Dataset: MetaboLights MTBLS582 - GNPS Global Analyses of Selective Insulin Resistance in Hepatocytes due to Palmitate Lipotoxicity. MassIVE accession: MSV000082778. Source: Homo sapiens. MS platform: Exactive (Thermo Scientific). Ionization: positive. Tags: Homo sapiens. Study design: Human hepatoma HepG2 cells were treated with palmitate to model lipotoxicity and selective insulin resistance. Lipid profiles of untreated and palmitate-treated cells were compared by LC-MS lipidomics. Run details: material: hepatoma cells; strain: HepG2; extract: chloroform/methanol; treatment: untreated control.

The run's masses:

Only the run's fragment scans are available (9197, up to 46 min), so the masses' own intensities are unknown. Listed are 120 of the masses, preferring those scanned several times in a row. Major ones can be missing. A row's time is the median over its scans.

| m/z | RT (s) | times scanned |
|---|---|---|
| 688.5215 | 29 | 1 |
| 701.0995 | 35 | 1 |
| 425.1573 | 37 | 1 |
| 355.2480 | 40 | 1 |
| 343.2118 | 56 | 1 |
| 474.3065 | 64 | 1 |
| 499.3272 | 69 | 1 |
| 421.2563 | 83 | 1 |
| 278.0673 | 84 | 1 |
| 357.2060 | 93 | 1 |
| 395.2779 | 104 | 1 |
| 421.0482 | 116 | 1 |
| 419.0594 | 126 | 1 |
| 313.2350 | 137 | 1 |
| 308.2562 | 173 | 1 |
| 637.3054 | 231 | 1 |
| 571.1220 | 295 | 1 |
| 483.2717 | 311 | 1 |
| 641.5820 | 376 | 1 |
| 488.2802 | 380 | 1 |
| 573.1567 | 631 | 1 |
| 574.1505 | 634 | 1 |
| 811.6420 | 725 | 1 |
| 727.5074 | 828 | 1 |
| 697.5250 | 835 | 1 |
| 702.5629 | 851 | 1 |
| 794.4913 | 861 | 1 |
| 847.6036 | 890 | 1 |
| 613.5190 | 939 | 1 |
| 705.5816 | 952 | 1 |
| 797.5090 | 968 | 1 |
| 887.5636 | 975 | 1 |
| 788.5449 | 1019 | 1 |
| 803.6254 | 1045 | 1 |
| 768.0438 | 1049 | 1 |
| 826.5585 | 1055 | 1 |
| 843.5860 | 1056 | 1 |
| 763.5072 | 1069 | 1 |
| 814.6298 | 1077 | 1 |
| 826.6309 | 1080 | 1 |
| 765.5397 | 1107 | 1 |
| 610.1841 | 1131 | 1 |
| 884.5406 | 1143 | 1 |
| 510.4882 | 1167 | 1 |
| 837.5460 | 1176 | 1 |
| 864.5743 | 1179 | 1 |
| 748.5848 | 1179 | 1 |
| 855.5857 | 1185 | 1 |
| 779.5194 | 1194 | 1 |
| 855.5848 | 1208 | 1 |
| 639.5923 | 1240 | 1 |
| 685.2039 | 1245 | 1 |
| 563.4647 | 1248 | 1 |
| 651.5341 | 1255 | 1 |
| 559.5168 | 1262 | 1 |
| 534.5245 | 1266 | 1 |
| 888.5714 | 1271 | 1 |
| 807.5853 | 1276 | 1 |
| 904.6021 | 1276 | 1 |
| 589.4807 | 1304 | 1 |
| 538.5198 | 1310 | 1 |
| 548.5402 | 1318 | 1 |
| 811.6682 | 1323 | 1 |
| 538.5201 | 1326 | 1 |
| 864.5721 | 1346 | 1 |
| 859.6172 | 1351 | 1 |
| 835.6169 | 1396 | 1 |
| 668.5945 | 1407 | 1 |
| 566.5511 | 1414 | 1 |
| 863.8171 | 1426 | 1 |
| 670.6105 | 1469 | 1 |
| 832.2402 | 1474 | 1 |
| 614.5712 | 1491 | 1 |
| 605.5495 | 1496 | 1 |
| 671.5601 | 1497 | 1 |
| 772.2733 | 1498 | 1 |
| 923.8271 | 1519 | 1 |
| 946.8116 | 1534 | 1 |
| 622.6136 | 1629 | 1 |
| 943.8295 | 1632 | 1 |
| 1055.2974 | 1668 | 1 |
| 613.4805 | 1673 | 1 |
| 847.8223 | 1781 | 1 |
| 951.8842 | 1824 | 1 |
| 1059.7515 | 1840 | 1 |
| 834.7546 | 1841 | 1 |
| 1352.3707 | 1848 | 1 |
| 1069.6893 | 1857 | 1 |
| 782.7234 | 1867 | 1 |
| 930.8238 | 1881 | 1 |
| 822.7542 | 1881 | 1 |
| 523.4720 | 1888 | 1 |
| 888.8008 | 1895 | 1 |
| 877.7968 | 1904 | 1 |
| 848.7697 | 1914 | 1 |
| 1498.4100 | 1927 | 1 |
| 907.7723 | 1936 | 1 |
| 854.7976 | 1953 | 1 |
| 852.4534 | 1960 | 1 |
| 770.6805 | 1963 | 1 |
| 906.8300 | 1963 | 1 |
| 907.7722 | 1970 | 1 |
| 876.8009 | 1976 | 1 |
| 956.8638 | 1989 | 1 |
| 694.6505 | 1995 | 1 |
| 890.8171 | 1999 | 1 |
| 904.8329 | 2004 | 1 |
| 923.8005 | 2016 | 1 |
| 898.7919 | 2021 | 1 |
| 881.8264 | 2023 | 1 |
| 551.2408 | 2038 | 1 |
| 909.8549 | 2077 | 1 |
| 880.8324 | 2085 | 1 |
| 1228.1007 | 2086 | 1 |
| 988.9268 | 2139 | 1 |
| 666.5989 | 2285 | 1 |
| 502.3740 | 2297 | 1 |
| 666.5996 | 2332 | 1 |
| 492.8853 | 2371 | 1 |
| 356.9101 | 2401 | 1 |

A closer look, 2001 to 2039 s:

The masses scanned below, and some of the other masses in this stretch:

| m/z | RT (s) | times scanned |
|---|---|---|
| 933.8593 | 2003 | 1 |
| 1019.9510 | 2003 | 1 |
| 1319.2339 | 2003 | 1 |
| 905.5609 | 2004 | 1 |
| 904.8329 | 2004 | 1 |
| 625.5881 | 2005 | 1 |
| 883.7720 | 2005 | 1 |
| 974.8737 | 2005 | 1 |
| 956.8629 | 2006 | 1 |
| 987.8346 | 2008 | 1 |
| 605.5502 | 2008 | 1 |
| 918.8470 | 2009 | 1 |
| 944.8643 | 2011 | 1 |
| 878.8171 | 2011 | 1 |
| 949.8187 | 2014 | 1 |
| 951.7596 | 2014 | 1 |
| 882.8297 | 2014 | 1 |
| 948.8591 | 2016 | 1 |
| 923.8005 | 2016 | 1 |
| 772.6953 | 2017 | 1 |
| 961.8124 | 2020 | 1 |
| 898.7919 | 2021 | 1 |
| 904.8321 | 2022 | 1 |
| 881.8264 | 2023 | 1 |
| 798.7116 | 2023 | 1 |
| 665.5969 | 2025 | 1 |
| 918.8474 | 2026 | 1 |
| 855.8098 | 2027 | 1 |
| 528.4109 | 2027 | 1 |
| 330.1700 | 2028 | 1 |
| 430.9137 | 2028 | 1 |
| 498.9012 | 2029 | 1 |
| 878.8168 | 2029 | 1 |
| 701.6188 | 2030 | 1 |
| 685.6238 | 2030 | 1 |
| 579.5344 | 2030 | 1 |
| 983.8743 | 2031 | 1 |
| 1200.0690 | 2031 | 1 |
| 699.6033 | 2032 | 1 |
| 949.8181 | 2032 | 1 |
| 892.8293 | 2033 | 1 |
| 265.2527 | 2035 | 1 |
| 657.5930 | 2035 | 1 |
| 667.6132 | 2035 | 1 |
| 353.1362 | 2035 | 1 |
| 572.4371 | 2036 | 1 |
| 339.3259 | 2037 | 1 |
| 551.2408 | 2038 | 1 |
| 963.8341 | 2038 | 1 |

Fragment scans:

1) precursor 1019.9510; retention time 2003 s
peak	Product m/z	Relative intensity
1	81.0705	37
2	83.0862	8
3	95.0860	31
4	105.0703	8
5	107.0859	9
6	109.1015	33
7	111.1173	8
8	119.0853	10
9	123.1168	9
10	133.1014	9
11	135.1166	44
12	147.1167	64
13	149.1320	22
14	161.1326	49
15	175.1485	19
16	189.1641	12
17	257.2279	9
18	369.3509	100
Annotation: Small ions: 161.1326 C12H17+, 133.1014 C10H13+, 123.1168 C9H15+, 111.1173 C8H15+, 109.1015 C8H13+, 107.0859 C8H11+, 105.0703 C8H9+, 95.0860 C7H11+, 83.0862 C6H11+, 81.0705 C6H9+.

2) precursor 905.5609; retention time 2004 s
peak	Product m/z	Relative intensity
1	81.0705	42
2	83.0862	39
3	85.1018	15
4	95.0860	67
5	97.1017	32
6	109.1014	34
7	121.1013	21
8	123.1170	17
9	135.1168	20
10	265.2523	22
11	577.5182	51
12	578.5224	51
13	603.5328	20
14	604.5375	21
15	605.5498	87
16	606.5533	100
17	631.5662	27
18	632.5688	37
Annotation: Ion formula probably C50H81O14+.

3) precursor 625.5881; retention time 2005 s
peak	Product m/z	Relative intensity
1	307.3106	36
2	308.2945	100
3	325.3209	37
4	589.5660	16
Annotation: The ion is C38H77N2O4+.

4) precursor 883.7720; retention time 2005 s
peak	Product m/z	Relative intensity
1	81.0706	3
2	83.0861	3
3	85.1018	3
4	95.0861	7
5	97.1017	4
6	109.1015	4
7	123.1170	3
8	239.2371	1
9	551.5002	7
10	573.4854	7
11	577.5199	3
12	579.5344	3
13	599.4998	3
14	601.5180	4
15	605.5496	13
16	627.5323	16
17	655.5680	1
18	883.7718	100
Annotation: The ion is C55H104NaO6+. Class: Glycerolipids.
Peak assignments: 81.0706: C6H9+; 83.0861: C6H11+; 85.1018: C6H13+; 95.0861: C7H11+; 97.1017: C7H13+; 109.1015: C8H13+; 123.1170: C9H15+; 239.2371: C16H31O+; 579.5344: C35H72NaO4+; 601.5180: C37H70NaO4+; 605.5496: C37H74NaO4+; 655.5680: C41H76NaO4+; 883.7718: C55H104NaO6+ (precursor)

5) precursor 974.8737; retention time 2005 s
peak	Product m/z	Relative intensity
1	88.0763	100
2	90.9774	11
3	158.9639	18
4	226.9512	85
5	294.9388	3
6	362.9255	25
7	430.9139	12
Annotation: Ion formula probably C61H116NO7+. This ion alone may not settle the call. Some main peaks are unassigned, so the spectrum may be mixed.

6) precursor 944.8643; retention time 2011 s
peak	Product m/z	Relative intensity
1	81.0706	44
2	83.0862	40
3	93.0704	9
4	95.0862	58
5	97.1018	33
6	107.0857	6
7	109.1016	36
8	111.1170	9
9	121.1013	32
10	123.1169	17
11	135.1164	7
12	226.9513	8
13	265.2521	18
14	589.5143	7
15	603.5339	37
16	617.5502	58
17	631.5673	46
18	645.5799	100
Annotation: triacylglycerol; TG 57:3; C60H110O6; [M+NH4]+. Sum composition; the individual chains are not resolved.
Peak assignments: 81.0706: C6H9+; 83.0862: C6H11+; 93.0704: C7H9+; 95.0862: C7H11+; 97.1018: C7H13+; 107.0857: C8H11+; 109.1016: C8H13+; 111.1170: C8H15+; 121.1013: C9H13+; 123.1169: C9H15+; 135.1164: C10H15+; 631.5673: C41H75O4+

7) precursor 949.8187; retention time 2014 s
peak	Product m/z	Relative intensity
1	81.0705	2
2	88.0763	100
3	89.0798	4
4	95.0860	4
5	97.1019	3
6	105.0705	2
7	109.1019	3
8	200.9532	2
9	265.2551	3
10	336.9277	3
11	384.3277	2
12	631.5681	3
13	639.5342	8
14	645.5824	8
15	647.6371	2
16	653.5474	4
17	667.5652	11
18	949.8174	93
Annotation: Elutes with scan 6, and the two masses fit one molecule, C60H110O6, as [M+NH4]+ there and [M+Na]+ here. That would make the ion C60H110NaO6+.

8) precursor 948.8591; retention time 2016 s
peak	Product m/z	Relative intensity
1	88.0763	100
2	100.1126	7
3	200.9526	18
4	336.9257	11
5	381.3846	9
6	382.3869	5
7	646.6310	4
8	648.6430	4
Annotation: Small ions: 100.1126 C6H14N+, 88.0763 C4H10NO+.

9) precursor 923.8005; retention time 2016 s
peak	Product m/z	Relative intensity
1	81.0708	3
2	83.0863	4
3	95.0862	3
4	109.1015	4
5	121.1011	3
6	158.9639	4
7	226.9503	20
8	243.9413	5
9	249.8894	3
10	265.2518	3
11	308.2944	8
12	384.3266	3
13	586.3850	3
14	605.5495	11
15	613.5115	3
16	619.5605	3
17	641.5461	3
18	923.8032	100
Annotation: The ion is C58H108NaO6+. This ion alone may not settle the call.

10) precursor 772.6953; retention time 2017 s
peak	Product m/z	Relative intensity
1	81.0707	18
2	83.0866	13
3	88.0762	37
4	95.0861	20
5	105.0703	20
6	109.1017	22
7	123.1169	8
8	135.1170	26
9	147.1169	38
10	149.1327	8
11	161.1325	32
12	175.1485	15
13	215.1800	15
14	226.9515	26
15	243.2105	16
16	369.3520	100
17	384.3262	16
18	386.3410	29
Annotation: The ion is C53H90NO2+. Class: Steroids and steroid derivatives.
Peak assignments: 81.0707: C6H9+; 83.0866: C6H11+; 95.0861: C7H11+; 105.0703: C8H9+; 109.1017: C8H13+; 123.1169: C9H15+; 135.1170: C10H15+; 147.1169: C11H15+; 149.1327: C11H17+; 161.1325: C12H17+; 175.1485: C13H19+; 215.1800: C16H23+; 369.3520: C27H45+

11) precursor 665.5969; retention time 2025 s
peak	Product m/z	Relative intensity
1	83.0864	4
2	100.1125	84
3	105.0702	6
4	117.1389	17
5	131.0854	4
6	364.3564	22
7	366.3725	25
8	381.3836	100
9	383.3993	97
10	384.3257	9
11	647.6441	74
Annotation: Small ions: 117.1389 C6H17N2+, 105.0702 C8H9+, 100.1125 C6H14N+.

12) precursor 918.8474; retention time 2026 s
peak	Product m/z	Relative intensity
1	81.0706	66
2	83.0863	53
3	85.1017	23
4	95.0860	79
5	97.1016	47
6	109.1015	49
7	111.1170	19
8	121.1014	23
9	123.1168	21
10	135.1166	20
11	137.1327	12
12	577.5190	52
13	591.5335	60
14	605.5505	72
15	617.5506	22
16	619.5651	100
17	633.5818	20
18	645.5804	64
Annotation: triacylglycerol; TG 55:2; C58H108O6; [M+NH4]+.
Peak assignments: 81.0706: C6H9+; 83.0863: C6H11+; 85.1017: C6H13+; 95.0860: C7H11+; 97.1016: C7H13+; 109.1015: C8H13+; 111.1170: C8H15+; 121.1014: C9H13+; 123.1168: C9H15+; 135.1166: C10H15+; 137.1327: C10H17+; 617.5506: C40H73O4+

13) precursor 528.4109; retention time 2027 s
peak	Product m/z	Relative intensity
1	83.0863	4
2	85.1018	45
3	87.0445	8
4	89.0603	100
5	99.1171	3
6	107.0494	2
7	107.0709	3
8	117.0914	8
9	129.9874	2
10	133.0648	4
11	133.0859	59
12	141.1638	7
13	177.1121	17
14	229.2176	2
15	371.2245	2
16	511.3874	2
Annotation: [M+NH4]+ of C26H54O9; a weak lead is CCCCCCCCCCOCCOCCOCCOCCOCCOCCOCCOCCO or something close to it. Class: Organooxygen compounds.
Possible structures for C26H54O9 [M+NH4]+ (probability): CCCCCCCCCCOCCOCCOCCOCCOCCOCCOCCOCCO, p=47%; CC(C)CCCCCCCOCCOCCOCCOCCOCCOCCOCCOCCO, p=8%; CCCCCC(CCC)COCCOCCOCCOCCOCCOCCOCCOCCO, p=4%; other, p=41%
Peak assignments: 85.1018: C6H13+; 87.0445: C4H7O2+; 89.0603: C4H9O2+; 117.0914: C6H13O2+; 133.0859: C6H13O3+; 141.1638: C10H21+; 177.1121: C8H17O4+

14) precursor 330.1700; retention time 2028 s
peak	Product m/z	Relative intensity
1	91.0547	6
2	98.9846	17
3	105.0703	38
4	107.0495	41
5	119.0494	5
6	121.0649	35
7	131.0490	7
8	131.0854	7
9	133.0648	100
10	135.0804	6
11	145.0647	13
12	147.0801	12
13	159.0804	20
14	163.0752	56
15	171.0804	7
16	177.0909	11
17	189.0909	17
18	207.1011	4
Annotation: [M+NH4]+ of C19H20O4; a weak lead is c1cc(OCC2CO2)ccc1Cc1ccc(OCC2CO2)cc1 or something close to it. Class: Benzene and substituted derivatives.
Possible structures for C19H20O4 [M+NH4]+ (probability): c1cc(OCC2CO2)ccc1Cc1ccc(OCC2CO2)cc1, p=18%; c1ccc(OCC2CO2)c(Cc2ccccc2OCC2CO2)c1, p=12%; c1ccc(OCC2CO2)c(Cc2ccc(OCC3CO3)cc2)c1, p=7%; other, p=63%
Peak assignments: 91.0547: C7H7+; 105.0703: C8H9+; 107.0495: C7H7O+; 119.0494: C8H7O+; 121.0649: C8H9O+; 131.0490: C9H7O+; 131.0854: C10H11+; 133.0648: C9H9O+; 135.0804: C9H11O+; 145.0647: C10H9O+; 147.0801: C10H11O+; 159.0804: C11H11O+; 163.0752: C10H11O2+; 171.0804: C12H11O+; 177.0909: C11H13O2+; 189.0909: C12H13O2+

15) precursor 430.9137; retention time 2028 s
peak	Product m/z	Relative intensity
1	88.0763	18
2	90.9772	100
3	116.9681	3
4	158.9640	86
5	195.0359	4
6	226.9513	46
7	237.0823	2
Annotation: Reads as salt cluster ion.

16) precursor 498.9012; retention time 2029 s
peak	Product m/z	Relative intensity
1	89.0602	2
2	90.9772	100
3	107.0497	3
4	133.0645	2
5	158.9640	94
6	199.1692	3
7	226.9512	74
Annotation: Reads as salt cluster ion.

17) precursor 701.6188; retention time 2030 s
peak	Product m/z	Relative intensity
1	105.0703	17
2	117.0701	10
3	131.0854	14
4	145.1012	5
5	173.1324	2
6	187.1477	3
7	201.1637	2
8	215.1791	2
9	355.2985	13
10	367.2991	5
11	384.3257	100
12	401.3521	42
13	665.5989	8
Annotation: Ion formula probably C44H81N2O4+. Class: Fatty Acyls.
Possible structures for C44H80N2O4 [M+H]+ (probability): CCCCCCC(O)CCCCCCCCCCC(=O)NCc1cccc(CNC(=O)CCCCCCCCCCC(O)CCCCCC)c1, p=42%; other, p=58%
Peak assignments: 105.0703: C8H9+; 117.0701: C9H9+; 131.0854: C10H11+; 145.1012: C11H13+; 665.5989: C44H77N2O2+ (loss of 2 H2O)

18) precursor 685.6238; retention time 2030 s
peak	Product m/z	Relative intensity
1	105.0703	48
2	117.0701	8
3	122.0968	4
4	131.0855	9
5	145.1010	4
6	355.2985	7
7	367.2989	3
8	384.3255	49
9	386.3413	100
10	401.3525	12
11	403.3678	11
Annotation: Ion formula probably C44H81N2O3+.

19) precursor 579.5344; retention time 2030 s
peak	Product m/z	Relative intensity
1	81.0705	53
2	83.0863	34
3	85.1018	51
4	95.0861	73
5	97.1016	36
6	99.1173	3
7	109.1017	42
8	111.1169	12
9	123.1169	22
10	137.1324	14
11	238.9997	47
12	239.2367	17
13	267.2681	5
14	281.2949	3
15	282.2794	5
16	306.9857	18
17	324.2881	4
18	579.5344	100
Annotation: C37H71O4+; most likely C37H72O5 as [M+H-H2O]+. No structure assigned. Class: Glycerolipids.
Peak assignments: 81.0705: C6H9+; 83.0863: C6H11+; 85.1018: C6H13+; 95.0861: C7H11+; 97.1016: C7H13+; 99.1173: C7H15+; 109.1017: C8H13+; 111.1169: C8H15+; 123.1169: C9H15+; 137.1324: C10H17+; 579.5344: C37H71O4+ (precursor)

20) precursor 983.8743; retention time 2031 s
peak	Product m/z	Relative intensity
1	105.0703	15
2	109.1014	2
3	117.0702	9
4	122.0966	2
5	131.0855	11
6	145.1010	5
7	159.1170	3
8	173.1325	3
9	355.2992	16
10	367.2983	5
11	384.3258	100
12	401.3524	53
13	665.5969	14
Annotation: Small ions: 131.0855 C10H11+, 117.0702 C9H9+, 105.0703 C8H9+.

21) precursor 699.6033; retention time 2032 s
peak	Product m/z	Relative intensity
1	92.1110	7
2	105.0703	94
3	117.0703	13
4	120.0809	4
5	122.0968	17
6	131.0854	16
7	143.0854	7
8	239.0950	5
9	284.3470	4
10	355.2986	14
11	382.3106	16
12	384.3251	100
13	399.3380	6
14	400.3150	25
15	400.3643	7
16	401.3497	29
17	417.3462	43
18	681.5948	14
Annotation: Ion formula probably C44H79N2O4+.
Possible structures for C44H78N2O4 [M+H]+ (probability): CCCCCCC(O)CC=CCCCCCCCC(=O)NCc1cccc(CNC(=O)CCCCCCCCCCC(O)CCCCCC)c1 (in silico), p=15%; other, p=85%
Peak assignments: 105.0703: C8H9+; 117.0703: C9H9+; 122.0968: C8H12N+; 131.0854: C10H11+; 143.0854: C11H11+; 382.3106: C26H40NO+; 399.3380: C26H43N2O+; 681.5948: C44H77N2O3+ (loss of H2O)

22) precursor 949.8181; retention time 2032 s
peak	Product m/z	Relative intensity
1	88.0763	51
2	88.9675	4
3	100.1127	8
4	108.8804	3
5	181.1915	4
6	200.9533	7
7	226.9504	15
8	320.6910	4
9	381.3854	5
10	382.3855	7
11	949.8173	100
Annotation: Small ions: 100.1127 C6H14N+, 88.0763 C4H10NO+.

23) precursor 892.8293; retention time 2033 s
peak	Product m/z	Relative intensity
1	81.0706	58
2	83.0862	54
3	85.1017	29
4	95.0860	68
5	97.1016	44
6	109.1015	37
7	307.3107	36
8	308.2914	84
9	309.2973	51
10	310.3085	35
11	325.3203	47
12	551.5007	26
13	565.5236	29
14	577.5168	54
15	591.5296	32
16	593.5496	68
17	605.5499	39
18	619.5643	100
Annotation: Ion formula probably C56H110NO6+.

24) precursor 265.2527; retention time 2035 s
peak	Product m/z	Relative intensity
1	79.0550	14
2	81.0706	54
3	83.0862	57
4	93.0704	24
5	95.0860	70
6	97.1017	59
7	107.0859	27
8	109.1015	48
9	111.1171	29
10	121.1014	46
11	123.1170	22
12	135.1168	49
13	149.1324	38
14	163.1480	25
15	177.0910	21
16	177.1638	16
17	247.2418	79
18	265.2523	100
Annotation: The ion is C18H33O+. Class: Fatty Acyls.
Peak assignments: 79.0550: C6H7+; 81.0706: C6H9+; 83.0862: C6H11+; 93.0704: C7H9+; 95.0860: C7H11+; 97.1017: C7H13+; 107.0859: C8H11+; 109.1015: C8H13+; 111.1171: C8H15+; 121.1014: C9H13+; 123.1170: C9H15+; 135.1168: C10H15+; 149.1324: C11H17+; 163.1480: C12H19+; 177.1638: C13H21+ (loss of C5H12O); 265.2523: C18H33O+ (precursor)

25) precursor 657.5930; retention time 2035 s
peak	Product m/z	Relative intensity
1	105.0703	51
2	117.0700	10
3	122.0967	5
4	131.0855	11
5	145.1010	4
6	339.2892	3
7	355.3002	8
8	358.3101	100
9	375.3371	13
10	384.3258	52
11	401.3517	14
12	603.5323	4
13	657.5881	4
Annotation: Ion formula probably C42H77N2O3+.

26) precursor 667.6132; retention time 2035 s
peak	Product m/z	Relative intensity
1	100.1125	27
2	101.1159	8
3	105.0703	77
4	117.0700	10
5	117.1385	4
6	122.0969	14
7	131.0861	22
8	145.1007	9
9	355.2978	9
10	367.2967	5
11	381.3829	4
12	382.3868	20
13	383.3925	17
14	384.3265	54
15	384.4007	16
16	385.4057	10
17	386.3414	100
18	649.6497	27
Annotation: Small ions: 131.0861 C10H11+, 122.0969 C8H12N+, 117.0700 C9H9+, 105.0703 C8H9+, 100.1125 C6H14N+.

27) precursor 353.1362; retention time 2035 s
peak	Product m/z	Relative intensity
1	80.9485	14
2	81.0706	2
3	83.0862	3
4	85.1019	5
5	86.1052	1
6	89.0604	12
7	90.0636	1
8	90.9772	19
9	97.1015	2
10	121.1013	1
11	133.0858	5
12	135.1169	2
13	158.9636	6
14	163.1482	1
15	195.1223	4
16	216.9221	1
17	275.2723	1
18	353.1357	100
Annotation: Small ions: 163.1482 C12H19+, 135.1169 C10H15+, 121.1013 C9H13+, 97.1015 C7H13+, 89.0604 C4H9O2+, 85.1019 C6H13+, 83.0862 C6H11+, 81.0706 C6H9+.

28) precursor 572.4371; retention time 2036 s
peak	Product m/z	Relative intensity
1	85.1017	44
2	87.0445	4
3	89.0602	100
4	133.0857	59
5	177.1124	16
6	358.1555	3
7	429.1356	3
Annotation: [M+NH4]+ of C28H58O10; a weak lead is CCCCCCCCCCOCCOCCOCCOCCOCCOCCOCCOCCOCCO or something close to it. Class: Organooxygen compounds.
Possible structures for C28H58O10 [M+NH4]+ (probability): CCCCCCCCCCOCCOCCOCCOCCOCCOCCOCCOCCOCCO, p=32%; CC(C)CCCCCCCOCCOCCOCCOCCOCCOCCOCCOCCOCCO, p=4%; other, p=64%
Peak assignments: 85.1017: C6H13+; 87.0445: C4H7O2+; 89.0602: C4H9O2+; 133.0857: C6H13O3+; 177.1124: C8H17O4+

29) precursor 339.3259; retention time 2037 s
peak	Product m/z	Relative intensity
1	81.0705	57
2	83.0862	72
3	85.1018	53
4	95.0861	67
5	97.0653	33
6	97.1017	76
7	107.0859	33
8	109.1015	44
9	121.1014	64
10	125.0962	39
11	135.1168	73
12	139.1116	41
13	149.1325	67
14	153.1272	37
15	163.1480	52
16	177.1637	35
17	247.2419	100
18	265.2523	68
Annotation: The ion is C22H43O2+. Class: Fatty Acyls.
Peak assignments: 81.0705: C6H9+; 83.0862: C6H11+; 85.1018: C6H13+; 95.0861: C7H11+; 97.0653: C6H9O+; 97.1017: C7H13+; 107.0859: C8H11+; 109.1015: C8H13+; 121.1014: C9H13+; 125.0962: C8H13O+; 135.1168: C10H15+; 139.1116: C9H15O+; 149.1325: C11H17+; 153.1272: C10H17O+; 163.1480: C12H19+; 177.1637: C13H21+

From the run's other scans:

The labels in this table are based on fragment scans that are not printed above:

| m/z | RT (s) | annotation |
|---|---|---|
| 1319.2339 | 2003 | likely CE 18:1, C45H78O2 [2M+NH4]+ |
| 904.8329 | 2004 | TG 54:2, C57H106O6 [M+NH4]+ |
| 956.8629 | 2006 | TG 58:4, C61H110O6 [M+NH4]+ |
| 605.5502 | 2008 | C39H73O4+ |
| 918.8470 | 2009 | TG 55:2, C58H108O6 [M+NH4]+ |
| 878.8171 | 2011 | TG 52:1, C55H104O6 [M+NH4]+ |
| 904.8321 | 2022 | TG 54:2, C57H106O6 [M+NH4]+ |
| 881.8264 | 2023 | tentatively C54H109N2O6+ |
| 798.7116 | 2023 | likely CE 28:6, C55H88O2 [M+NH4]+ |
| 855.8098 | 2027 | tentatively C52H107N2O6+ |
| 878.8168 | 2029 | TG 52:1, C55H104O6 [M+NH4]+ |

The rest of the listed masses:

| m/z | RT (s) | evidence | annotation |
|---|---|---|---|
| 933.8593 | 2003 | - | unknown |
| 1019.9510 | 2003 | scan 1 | unknown |
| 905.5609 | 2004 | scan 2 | tentatively C50H81O14+ |
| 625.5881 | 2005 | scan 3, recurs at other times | probably C38H77N2O4+ (perhaps background, or a peak's tail) |
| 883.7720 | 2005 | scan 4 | C55H104NaO6+ |
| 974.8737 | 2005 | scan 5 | tentatively C61H116NO7+ (the spectrum may be mixed) |
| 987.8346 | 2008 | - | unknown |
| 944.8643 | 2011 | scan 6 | TG 57:3, C60H110O6 [M+NH4]+ |
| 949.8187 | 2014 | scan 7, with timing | probably [M+Na]+ of the molecule that gives 944.8643 (TG 57:3) |
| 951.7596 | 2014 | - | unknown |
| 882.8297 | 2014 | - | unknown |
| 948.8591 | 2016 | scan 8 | unknown |
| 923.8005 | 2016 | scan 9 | probably C58H108NaO6+ |
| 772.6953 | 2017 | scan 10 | C53H90NO2+ |
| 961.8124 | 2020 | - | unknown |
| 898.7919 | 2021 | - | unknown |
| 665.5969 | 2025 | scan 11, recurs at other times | unknown (perhaps background, or a peak's tail) |
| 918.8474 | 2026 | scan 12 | TG 55:2, C58H108O6 [M+NH4]+ |
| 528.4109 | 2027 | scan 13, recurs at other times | tentatively CCCCCCCCCCOCCOCCOCCOCCOCCOCCOCCOCCO or an isomer, C26H54O9 [M+NH4]+, usually a lab contaminant (perhaps background, or a peak's tail) |
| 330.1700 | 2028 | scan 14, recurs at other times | tentatively c1cc(OCC2CO2)ccc1Cc1ccc(OCC2CO2)cc1 or an isomer, C19H20O4 [M+NH4]+, usually a lab contaminant (perhaps background, or a peak's tail) |
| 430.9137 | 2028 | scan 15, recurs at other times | probably a salt cluster ion (perhaps background, or a peak's tail) |
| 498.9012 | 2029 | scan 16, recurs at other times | probably a salt cluster ion (perhaps background, or a peak's tail) |
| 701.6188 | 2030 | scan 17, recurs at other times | tentatively C44H81N2O4+ (perhaps background, or a peak's tail) |
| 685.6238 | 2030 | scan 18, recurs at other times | tentatively C44H81N2O3+ (perhaps background, or a peak's tail) |
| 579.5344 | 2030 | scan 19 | probably C37H72O5 [M+H-H2O]+ |
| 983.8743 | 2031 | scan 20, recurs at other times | unknown (perhaps background, or a peak's tail) |
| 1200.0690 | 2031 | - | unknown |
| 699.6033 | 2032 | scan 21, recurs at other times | tentatively C44H79N2O4+ (perhaps background, or a peak's tail) |
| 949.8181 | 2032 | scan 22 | unknown |
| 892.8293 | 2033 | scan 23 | tentatively C56H110NO6+ |
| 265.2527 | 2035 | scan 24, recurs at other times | C18H33O+ (perhaps background, or a peak's tail) |
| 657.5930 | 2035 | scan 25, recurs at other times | tentatively C42H77N2O3+ (perhaps background, or a peak's tail) |
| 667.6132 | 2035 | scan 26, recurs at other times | unknown (perhaps background, or a peak's tail) |
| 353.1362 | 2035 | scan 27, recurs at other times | unknown (perhaps background, or a peak's tail) |
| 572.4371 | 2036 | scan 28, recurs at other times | tentatively CCCCCCCCCCOCCOCCOCCOCCOCCOCCOCCOCCOCCO or an isomer, C28H58O10 [M+NH4]+, usually a lab contaminant (perhaps background, or a peak's tail) |
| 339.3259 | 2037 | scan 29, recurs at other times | C22H43O2+ (perhaps background, or a peak's tail) |
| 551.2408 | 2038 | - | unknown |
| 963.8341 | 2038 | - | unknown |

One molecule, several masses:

- At 2011 s, 2 masses probably come from one molecule, TG 57:3 (C60H110O6): 944.8643 [M+NH4]+ and 949.8187 [M+Na]+.